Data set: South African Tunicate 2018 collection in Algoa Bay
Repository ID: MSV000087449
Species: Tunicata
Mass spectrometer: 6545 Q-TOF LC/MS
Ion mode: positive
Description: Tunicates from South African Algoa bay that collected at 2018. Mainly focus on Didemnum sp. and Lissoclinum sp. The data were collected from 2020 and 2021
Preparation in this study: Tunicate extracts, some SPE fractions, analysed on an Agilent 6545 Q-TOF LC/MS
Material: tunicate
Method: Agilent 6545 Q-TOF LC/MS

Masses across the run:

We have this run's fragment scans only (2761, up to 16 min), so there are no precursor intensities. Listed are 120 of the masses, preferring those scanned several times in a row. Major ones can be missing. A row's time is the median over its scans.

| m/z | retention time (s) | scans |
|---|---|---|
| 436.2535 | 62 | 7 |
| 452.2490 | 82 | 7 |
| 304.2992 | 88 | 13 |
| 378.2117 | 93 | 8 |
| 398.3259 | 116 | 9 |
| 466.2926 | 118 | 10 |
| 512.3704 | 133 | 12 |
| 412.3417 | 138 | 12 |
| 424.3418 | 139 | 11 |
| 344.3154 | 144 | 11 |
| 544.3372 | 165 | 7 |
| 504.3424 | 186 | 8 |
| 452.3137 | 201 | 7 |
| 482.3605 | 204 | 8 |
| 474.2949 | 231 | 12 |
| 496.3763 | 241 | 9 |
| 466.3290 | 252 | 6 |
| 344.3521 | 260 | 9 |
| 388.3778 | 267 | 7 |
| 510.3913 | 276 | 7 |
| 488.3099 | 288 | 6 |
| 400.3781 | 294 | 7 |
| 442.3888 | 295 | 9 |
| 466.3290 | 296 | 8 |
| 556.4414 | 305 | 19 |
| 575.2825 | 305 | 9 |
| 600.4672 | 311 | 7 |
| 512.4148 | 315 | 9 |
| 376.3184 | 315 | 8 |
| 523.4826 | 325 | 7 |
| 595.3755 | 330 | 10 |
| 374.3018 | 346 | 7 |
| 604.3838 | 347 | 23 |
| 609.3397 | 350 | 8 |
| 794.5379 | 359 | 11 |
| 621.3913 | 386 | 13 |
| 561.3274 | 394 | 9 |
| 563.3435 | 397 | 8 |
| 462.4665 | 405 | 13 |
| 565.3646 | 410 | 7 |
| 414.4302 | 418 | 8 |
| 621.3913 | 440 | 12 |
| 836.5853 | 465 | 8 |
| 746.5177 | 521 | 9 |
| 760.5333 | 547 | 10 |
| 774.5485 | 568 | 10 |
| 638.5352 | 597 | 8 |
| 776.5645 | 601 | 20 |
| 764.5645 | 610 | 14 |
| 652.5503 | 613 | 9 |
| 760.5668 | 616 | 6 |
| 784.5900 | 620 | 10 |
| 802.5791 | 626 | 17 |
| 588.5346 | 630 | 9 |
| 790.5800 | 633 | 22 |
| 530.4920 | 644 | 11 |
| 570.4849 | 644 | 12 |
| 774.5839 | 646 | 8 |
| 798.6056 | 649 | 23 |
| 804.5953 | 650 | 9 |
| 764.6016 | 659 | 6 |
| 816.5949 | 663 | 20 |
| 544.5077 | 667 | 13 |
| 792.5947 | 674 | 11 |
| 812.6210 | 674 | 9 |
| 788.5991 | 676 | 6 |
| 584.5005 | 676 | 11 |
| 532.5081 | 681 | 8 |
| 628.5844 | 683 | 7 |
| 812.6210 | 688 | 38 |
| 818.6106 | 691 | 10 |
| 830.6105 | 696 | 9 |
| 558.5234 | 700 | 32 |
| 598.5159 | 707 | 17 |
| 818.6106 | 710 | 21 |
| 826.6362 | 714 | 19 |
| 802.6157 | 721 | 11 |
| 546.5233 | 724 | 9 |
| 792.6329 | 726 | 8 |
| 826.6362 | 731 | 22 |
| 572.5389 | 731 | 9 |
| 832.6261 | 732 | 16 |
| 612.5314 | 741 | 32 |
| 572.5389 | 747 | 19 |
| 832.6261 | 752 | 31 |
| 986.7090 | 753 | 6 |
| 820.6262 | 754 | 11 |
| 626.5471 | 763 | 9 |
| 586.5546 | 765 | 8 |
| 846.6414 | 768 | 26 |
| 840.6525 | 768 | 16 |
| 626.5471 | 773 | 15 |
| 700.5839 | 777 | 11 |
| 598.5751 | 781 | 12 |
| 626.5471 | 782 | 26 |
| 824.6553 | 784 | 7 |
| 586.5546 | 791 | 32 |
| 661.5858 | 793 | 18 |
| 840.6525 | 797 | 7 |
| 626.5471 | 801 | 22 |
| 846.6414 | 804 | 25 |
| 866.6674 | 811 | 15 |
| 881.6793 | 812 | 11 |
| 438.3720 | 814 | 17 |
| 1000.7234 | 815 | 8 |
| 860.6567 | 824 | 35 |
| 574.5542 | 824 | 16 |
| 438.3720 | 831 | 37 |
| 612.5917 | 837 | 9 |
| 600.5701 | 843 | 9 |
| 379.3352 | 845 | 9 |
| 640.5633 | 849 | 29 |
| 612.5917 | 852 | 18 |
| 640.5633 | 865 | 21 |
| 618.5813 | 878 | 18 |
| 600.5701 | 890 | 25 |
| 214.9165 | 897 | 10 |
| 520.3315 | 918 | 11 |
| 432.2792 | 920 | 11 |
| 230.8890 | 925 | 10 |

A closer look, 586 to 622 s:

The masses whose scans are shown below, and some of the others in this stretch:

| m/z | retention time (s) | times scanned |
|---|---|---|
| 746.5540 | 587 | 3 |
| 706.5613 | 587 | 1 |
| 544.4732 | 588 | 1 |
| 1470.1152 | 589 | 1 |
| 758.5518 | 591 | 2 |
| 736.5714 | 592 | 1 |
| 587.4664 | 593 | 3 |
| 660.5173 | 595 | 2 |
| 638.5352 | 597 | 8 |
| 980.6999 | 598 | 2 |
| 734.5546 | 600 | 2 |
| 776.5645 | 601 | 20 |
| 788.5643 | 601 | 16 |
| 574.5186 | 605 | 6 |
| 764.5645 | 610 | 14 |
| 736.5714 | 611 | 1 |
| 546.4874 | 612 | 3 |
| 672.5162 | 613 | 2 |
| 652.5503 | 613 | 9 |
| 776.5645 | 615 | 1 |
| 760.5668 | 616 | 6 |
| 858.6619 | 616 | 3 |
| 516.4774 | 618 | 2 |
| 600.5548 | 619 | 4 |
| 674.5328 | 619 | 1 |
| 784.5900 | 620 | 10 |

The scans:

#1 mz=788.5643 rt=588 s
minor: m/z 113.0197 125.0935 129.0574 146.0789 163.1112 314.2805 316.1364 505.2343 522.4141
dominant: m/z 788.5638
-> Low-mass fragments fit 163.1112 C11H15O+. No confident formula. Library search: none.

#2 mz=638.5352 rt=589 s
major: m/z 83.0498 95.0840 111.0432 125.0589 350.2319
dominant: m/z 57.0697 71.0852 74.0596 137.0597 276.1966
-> The ion is C38H72NO6+. This scan alone may not settle the call. Estimated probability 0.90.
Assigned peaks:
- 57.0697 = C4H9+
- 71.0852 = C5H11+
- 74.0596 = C3H8NO+
- 111.0432 = C6H7O2+
- 125.0589 = C7H9O2+
- 137.0597 = C8H9O2+
- 350.2319 = C20H32NO4+

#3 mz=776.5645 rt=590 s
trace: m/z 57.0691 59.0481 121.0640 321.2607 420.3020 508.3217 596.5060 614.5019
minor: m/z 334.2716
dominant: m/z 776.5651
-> A weak lead: HexCer 37:3;O3, C43H79NO9, [M+Na]+. Estimated probability 0.58.
Assigned peaks:
- 57.0691 = C4H9+
- 59.0481 = C3H7O+
- 121.0640 = C8H9O+
- 321.2607 = C17H37O5+
- 420.3020 = C29H40O2+•
- 508.3217 = C26H47NNaO7+
- 776.5651 = C43H79NNaO9+ (precursor)

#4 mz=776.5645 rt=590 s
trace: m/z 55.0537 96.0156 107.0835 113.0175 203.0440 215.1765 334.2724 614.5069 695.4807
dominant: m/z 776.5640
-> Ion formula probably C43H79NNaO9+. Estimated probability 0.53.
Assigned peaks:
- 55.0537 = C4H7+
- 334.2724 = C21H36NO2+
- 614.5069 = C37H69NNaO4+
- 776.5640 = C43H79NNaO9+ (precursor)

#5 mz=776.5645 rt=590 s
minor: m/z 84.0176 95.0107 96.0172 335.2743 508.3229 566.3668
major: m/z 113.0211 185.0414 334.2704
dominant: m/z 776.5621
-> A weak lead: HexCer 37:3;O3, C43H79NO9, [M+Na]+. Estimated probability 0.58.
Assigned peaks:
- 95.0107 = C3H4NaO2+
- 113.0211 = C3H6NaO3+
- 185.0414 = C6H10NaO5+
- 334.2704 = C19H37NNaO2+
- 776.5621 = C43H79NNaO9+ (precursor)

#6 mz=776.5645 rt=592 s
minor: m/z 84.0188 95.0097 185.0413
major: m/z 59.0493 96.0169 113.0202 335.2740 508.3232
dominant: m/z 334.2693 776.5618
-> Probably HexCer 37:3;O3, C43H79NO9, as [M+Na]+. This scan alone may not settle the call. Estimated probability 0.71.
Assigned peaks:
- 59.0493 = C3H7O+
- 95.0097 = C3H4NaO2+
- 113.0202 = C3H6NaO3+
- 185.0413 = C6H10NaO5+
- 334.2693 = C19H37NNaO2+
- 776.5618 = C43H79NNaO9+ (precursor)

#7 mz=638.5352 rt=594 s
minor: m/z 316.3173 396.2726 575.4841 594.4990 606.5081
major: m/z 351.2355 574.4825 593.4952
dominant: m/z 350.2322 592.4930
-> The ion is C38H72NO6+. Estimated probability 0.93.
Assigned peaks:
- 350.2322 = C20H32NO4+
- 396.2726 = C22H38NO5+
- 574.4825 = C36H64NO4+
- 592.4930 = C36H66NO5+ (loss of C2H6O)
- 606.5081 = C37H68NO5+ (loss of CH4O)

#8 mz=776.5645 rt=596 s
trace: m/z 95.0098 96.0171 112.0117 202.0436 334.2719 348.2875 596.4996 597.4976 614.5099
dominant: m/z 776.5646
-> Probably HexCer 37:3;O3, C43H79NO9, as [M+Na]+. Estimated probability 0.79.
Assigned peaks:
- 95.0098 = C3H4NaO2+
- 596.4996 = C37H67NNaO3+
- 614.5099 = C37H69NNaO4+
- 776.5646 = C43H79NNaO9+ (precursor)

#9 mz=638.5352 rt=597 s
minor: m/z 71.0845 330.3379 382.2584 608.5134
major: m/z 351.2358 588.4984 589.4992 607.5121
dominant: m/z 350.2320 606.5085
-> Ion formula probably C38H72NO6+. Estimated probability 0.51.
Assigned peaks:
- 71.0845 = C5H11+
- 350.2320 = C20H32NO4+
- 382.2584 = C21H36NO5+
- 588.4984 = C37H66NO4+
- 606.5085 = C37H68NO5+ (loss of CH4O)
- 607.5121 = C37H69NO5+•

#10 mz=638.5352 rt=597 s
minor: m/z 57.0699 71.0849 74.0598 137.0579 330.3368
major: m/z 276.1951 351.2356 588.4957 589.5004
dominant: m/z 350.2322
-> Ion C38H72NO6+, likely [M+H]+ of C38H71NO6; structure open. Estimated probability 0.82.
Assigned peaks:
- 57.0699 = C4H9+
- 71.0849 = C5H11+
- 74.0598 = C3H8NO+
- 276.1951 = C17H26NO2+
- 330.3368 = C20H44NO2+
- 350.2322 = C20H32NO4+
- 588.4957 = C37H66NO4+

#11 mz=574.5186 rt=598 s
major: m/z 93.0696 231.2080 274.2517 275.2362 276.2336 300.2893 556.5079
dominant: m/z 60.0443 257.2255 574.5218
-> Losses from the precursor: H2O to 556.5079. Formula candidates: C37H68NO3+ 0.84. Top candidate: [M+H]+ of C37H67NO3. Under C37H68NO3+: fragments: 556.5079 C37H66NO2+, 300.2893 C18H38NO2+, 275.2362 C19H31O+, 274.2517 C19H32N+, 257.2255 C19H29+, 93.0696 C7H9+, 60.0443 C2H6NO+. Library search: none.

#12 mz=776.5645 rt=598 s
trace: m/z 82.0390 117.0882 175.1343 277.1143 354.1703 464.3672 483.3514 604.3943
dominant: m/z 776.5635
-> Probably HexCer 37:3;O3, C43H79NO9, as [M+Na]+. This scan alone may not settle the call. Estimated probability 0.73.
Assigned peaks:
- 175.1343 = C12H17N+•
- 354.1703 = C21H24NO4+
- 464.3672 = C26H51NNaO4+
- 483.3514 = C24H51O9+
- 604.3943 = C33H57NaO8+•
- 776.5635 = C43H79NNaO9+ (precursor)

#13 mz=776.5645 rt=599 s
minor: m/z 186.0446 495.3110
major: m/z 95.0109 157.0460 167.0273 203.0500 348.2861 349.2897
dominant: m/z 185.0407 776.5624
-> A weak lead: HexCer 37:3;O3, C43H79NO9, [M+Na]+. Estimated probability 0.58.
Assigned peaks:
- 95.0109 = C3H4NaO2+
- 157.0460 = C5H10NaO4+
- 185.0407 = C6H10NaO5+
- 348.2861 = C20H39NNaO2+
- 776.5624 = C43H79NNaO9+ (precursor)

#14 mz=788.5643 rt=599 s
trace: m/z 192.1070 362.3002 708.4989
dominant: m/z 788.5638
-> Ion formula probably C44H79NNaO9+. Estimated probability 0.57.
Assigned peaks:
- 362.3002 = C21H41NNaO2+
- 788.5638 = C44H79NNaO9+ (precursor)

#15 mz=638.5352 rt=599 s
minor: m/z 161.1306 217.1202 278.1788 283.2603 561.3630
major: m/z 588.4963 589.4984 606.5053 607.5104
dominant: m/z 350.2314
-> Ion formula probably C38H72NO6+. Estimated probability 0.58.
Assigned peaks:
- 217.1202 = C14H17O2+
- 350.2314 = C20H32NO4+
- 588.4963 = C37H66NO4+
- 606.5053 = C37H68NO5+ (loss of CH4O)

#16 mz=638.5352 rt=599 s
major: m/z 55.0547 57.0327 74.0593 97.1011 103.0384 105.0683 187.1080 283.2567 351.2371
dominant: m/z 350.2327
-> Ion formula probably C38H72NO6+. Estimated probability 0.62.
Assigned peaks:
- 55.0547 = C4H7+
- 57.0327 = C3H5O+
- 97.1011 = C7H13+
- 103.0384 = C4H7O3+
- 350.2327 = C20H32NO4+

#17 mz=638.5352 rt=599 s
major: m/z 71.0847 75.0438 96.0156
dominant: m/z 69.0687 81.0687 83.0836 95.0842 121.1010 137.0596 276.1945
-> Ion formula probably C38H72NO6+. Estimated probability 0.58.
Structure candidates for C38H71NO6 [M+H]+, most likely first:
- 25% CCCCCCCCCCCCCCCCCC(=O)OCC1(CC)COC2(CC(C)(CC)N(OC(C)=O)C(C)(CC)C2C)OC1
- 75% other
Assigned peaks:
- 69.0687 = C5H9+
- 71.0847 = C5H11+
- 75.0438 = C3H7O2+
- 81.0687 = C6H9+
- 95.0842 = C7H11+
- 121.1010 = C9H13+
- 137.0596 = C8H9O2+
- 276.1945 = C17H26NO2+

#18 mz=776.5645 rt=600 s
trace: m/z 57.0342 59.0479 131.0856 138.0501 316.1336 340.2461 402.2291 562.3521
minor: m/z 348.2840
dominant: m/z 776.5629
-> Probably HexCer 37:3;O3, C43H79NO9, as [M+Na]+. This scan alone may not settle the call. Estimated probability 0.73.
Assigned peaks:
- 57.0342 = C3H5O+
- 59.0479 = C3H7O+
- 131.0856 = C10H11+
- 348.2840 = C20H39NNaO2+
- 776.5629 = C43H79NNaO9+ (precursor)

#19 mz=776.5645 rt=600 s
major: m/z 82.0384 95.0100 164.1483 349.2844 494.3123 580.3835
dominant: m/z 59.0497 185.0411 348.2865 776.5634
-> A weak lead: HexCer 37:3;O3, C43H79NO9, [M+Na]+. Estimated probability 0.58.
Assigned peaks:
- 59.0497 = C3H7O+
- 95.0100 = C3H4NaO2+
- 185.0411 = C6H10NaO5+
- 580.3835 = C32H54NO8+
- 776.5634 = C43H79NNaO9+ (precursor)

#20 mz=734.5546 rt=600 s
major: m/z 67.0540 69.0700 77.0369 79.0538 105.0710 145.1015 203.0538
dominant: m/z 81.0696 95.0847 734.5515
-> Low-mass fragments fit 145.1015 C11H13+, 95.0847 C7H11+, 81.0696 C6H9+, 79.0538 C6H7+, 69.0700 C5H9+, 67.0540 C5H7+. No confident formula. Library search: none.

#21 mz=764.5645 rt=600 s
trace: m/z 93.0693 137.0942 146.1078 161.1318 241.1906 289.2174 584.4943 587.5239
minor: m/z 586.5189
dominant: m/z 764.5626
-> Low-mass fragments fit 161.1318 C12H17+, 93.0693 C7H9+. No confident formula. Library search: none.

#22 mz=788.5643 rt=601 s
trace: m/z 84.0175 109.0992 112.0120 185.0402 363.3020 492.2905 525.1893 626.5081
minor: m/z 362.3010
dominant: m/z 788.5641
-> A weak lead: HexCer 38:4;O3, C44H79NO9, [M+Na]+. Estimated probability 0.58.
Assigned peaks:
- 362.3010 = C21H41NNaO2+
- 492.2905 = C25H43NNaO7+
- 626.5081 = C38H69NNaO4+
- 788.5641 = C44H79NNaO9+ (precursor)

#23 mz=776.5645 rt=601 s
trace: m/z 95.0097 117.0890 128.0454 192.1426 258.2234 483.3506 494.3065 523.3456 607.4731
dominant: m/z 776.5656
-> Ion formula probably C43H79NNaO9+. This scan alone may not settle the call. Estimated probability 0.88.
Assigned peaks:
- 95.0097 = C3H4NaO2+
- 483.3506 = C24H51O9+
- 776.5656 = C43H79NNaO9+ (precursor)

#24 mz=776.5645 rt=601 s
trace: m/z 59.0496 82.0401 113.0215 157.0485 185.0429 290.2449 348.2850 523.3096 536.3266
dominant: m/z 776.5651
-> A weak lead: HexCer 37:3;O3, C43H79NO9, [M+Na]+. Estimated probability 0.53.
Assigned peaks:
- 59.0496 = C3H7O+
- 157.0485 = C7H9O4+
- 185.0429 = C8H9O5+
- 290.2449 = C17H33NNaO+
- 348.2850 = C20H39NNaO2+
- 523.3096 = C26H46NNaO8+•
- 776.5651 = C43H79NNaO9+ (precursor)

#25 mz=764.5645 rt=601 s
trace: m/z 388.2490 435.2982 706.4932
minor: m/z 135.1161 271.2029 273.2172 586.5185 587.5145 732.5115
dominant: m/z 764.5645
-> A weak lead: HexCer 36:2;O3, C42H79NO9, [M+Na]+. Estimated probability 0.58.
Assigned peaks:
- 135.1161 = C10H15+
- 271.2029 = C17H28NaO+
- 273.2172 = C17H30NaO+
- 586.5185 = C38H68NO3+
- 706.4932 = C39H71NaO9+•
- 764.5645 = C42H79NNaO9+ (precursor)

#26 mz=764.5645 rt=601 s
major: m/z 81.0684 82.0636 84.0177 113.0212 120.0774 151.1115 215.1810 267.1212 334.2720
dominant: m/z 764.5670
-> Low-mass fragments fit 151.1115 C10H15O+. No confident formula. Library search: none.

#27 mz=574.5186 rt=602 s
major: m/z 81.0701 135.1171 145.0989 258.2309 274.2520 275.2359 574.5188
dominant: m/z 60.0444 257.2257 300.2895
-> Ion formula probably C37H68NO3+. Estimated probability 0.82.
Assigned peaks:
- 60.0444 = C2H6NO+
- 81.0701 = C6H9+
- 135.1171 = C10H15+
- 257.2257 = C19H29+
- 274.2520 = C19H32N+
- 275.2359 = C19H31O+
- 300.2895 = C18H38NO2+
- 574.5188 = C37H68NO3+ (precursor)

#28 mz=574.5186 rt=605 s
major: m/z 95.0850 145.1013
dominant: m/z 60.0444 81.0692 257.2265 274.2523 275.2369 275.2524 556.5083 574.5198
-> Ion formula probably C37H68NO3+. Estimated probability 0.75.
Structure candidates for C37H67NO3 [M+H]+, most likely first:
- 7% CCCCCCCCCCCCCCCCCC(=O)NC(CO)(CO)CCc1ccc(CCCCCCCC)cc1
- 93% other
Assigned peaks:
- 60.0444 = C2H6NO+
- 81.0692 = C6H9+
- 95.0850 = C7H11+
- 145.1013 = C11H13+
- 257.2265 = C19H29+
- 274.2523 = C19H32N+
- 275.2369 = C19H31O+
- 556.5083 = C37H66NO2+ (loss of H2O)
- 574.5198 = C37H68NO3+ (precursor)

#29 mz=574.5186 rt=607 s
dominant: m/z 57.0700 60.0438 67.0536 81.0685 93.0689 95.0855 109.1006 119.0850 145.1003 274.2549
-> The ion is C37H68NO3+. This scan alone may not settle the call. Estimated probability 0.94.
Assigned peaks:
- 57.0700 = C4H9+
- 60.0438 = C2H6NO+
- 67.0536 = C5H7+
- 93.0689 = C7H9+
- 95.0855 = C7H11+
- 109.1006 = C8H13+
- 119.0850 = C9H11+
- 145.1003 = C11H13+

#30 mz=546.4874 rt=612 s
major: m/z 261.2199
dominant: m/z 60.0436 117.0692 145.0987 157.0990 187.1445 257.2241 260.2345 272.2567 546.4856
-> Low-mass fragments fit 117.0692 C9H9+, 60.0436 C2H6NO+. No confident formula. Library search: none.

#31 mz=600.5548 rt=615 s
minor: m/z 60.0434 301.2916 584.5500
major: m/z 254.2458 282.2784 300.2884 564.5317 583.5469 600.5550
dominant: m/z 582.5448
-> Ion formula probably C36H74NO5+. Estimated probability 0.87.
Assigned peaks:
- 60.0434 = C2H6NO+
- 254.2458 = C16H32NO+
- 282.2784 = C18H36NO+
- 300.2884 = C18H38NO2+
- 564.5317 = C36H70NO3+ (loss of 2 H2O)
- 582.5448 = C36H72NO4+ (loss of H2O)
- 600.5550 = C36H74NO5+ (precursor)

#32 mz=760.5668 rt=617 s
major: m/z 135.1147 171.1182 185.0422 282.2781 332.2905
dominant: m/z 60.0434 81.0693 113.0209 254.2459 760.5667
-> Low-mass fragments fit 81.0693 C6H9+, 60.0434 C2H6NO+. No confident formula. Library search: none.

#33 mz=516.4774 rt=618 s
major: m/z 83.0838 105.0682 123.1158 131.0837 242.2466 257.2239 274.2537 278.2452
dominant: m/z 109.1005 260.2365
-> The ion is C34H62NO2+. Estimated probability 0.95.
Assigned peaks:
- 109.1005 = C8H13+
- 123.1158 = C9H15+
- 242.2466 = C15H32NO+
- 257.2239 = C19H29+
- 260.2365 = C18H30N+
- 278.2452 = C18H32NO+

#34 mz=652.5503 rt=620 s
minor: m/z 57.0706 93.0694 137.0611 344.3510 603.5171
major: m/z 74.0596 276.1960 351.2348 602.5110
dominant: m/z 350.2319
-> The ion is C39H74NO6+. Estimated probability 0.98.
Assigned peaks:
- 57.0706 = C4H9+
- 74.0596 = C3H8NO+
- 93.0694 = C7H9+
- 276.1960 = C17H26NO2+
- 344.3510 = C21H46NO2+
- 350.2319 = C20H32NO4+
- 602.5110 = C38H68NO4+

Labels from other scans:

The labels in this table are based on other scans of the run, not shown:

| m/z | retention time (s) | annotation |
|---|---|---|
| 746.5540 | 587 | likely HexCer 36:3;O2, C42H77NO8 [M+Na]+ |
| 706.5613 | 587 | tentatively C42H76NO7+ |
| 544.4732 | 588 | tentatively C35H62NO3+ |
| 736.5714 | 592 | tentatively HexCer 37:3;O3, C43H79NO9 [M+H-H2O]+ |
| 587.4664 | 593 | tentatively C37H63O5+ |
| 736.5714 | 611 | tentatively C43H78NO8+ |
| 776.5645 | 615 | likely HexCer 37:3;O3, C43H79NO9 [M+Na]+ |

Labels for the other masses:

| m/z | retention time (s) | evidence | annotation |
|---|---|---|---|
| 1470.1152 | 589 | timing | probably [2M+Na]+ of the molecule that gives 746.5540 (likely HexCer 36:3;O2) |
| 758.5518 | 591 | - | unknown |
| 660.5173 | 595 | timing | probably [M+Na]+ of the molecule that gives 638.5352 (C38H71NO6) |
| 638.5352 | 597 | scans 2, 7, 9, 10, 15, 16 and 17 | probably C38H71NO6 [M+H]+ |
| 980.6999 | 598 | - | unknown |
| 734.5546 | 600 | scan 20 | unknown |
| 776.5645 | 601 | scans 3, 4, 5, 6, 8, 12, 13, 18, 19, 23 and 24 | likely HexCer 37:3;O3, C43H79NO9 [M+Na]+ |
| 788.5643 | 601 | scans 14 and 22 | tentatively HexCer 38:4;O3, C44H79NO9 [M+Na]+ |
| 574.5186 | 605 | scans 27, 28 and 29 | tentatively C37H68NO3+ |
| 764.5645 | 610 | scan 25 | tentatively HexCer 36:2;O3, C42H79NO9 [M+Na]+ |
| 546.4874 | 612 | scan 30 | unknown |
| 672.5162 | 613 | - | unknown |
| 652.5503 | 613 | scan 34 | C39H74NO6+ |
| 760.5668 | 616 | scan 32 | unknown |
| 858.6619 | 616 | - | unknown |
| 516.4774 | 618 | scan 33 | C34H62NO2+ |
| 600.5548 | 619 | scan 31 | tentatively C36H74NO5+ |
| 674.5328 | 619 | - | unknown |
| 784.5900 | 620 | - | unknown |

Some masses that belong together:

- At 587 s, 2 masses probably come from one molecule, likely HexCer 36:3;O2 (C42H77NO8): 746.5540 [M+Na]+ and 1470.1152 [2M+Na]+.
- At 597 s, 2 masses probably come from one molecule, C38H71NO6: 638.5352 [M+H]+ and 660.5173 [M+Na]+.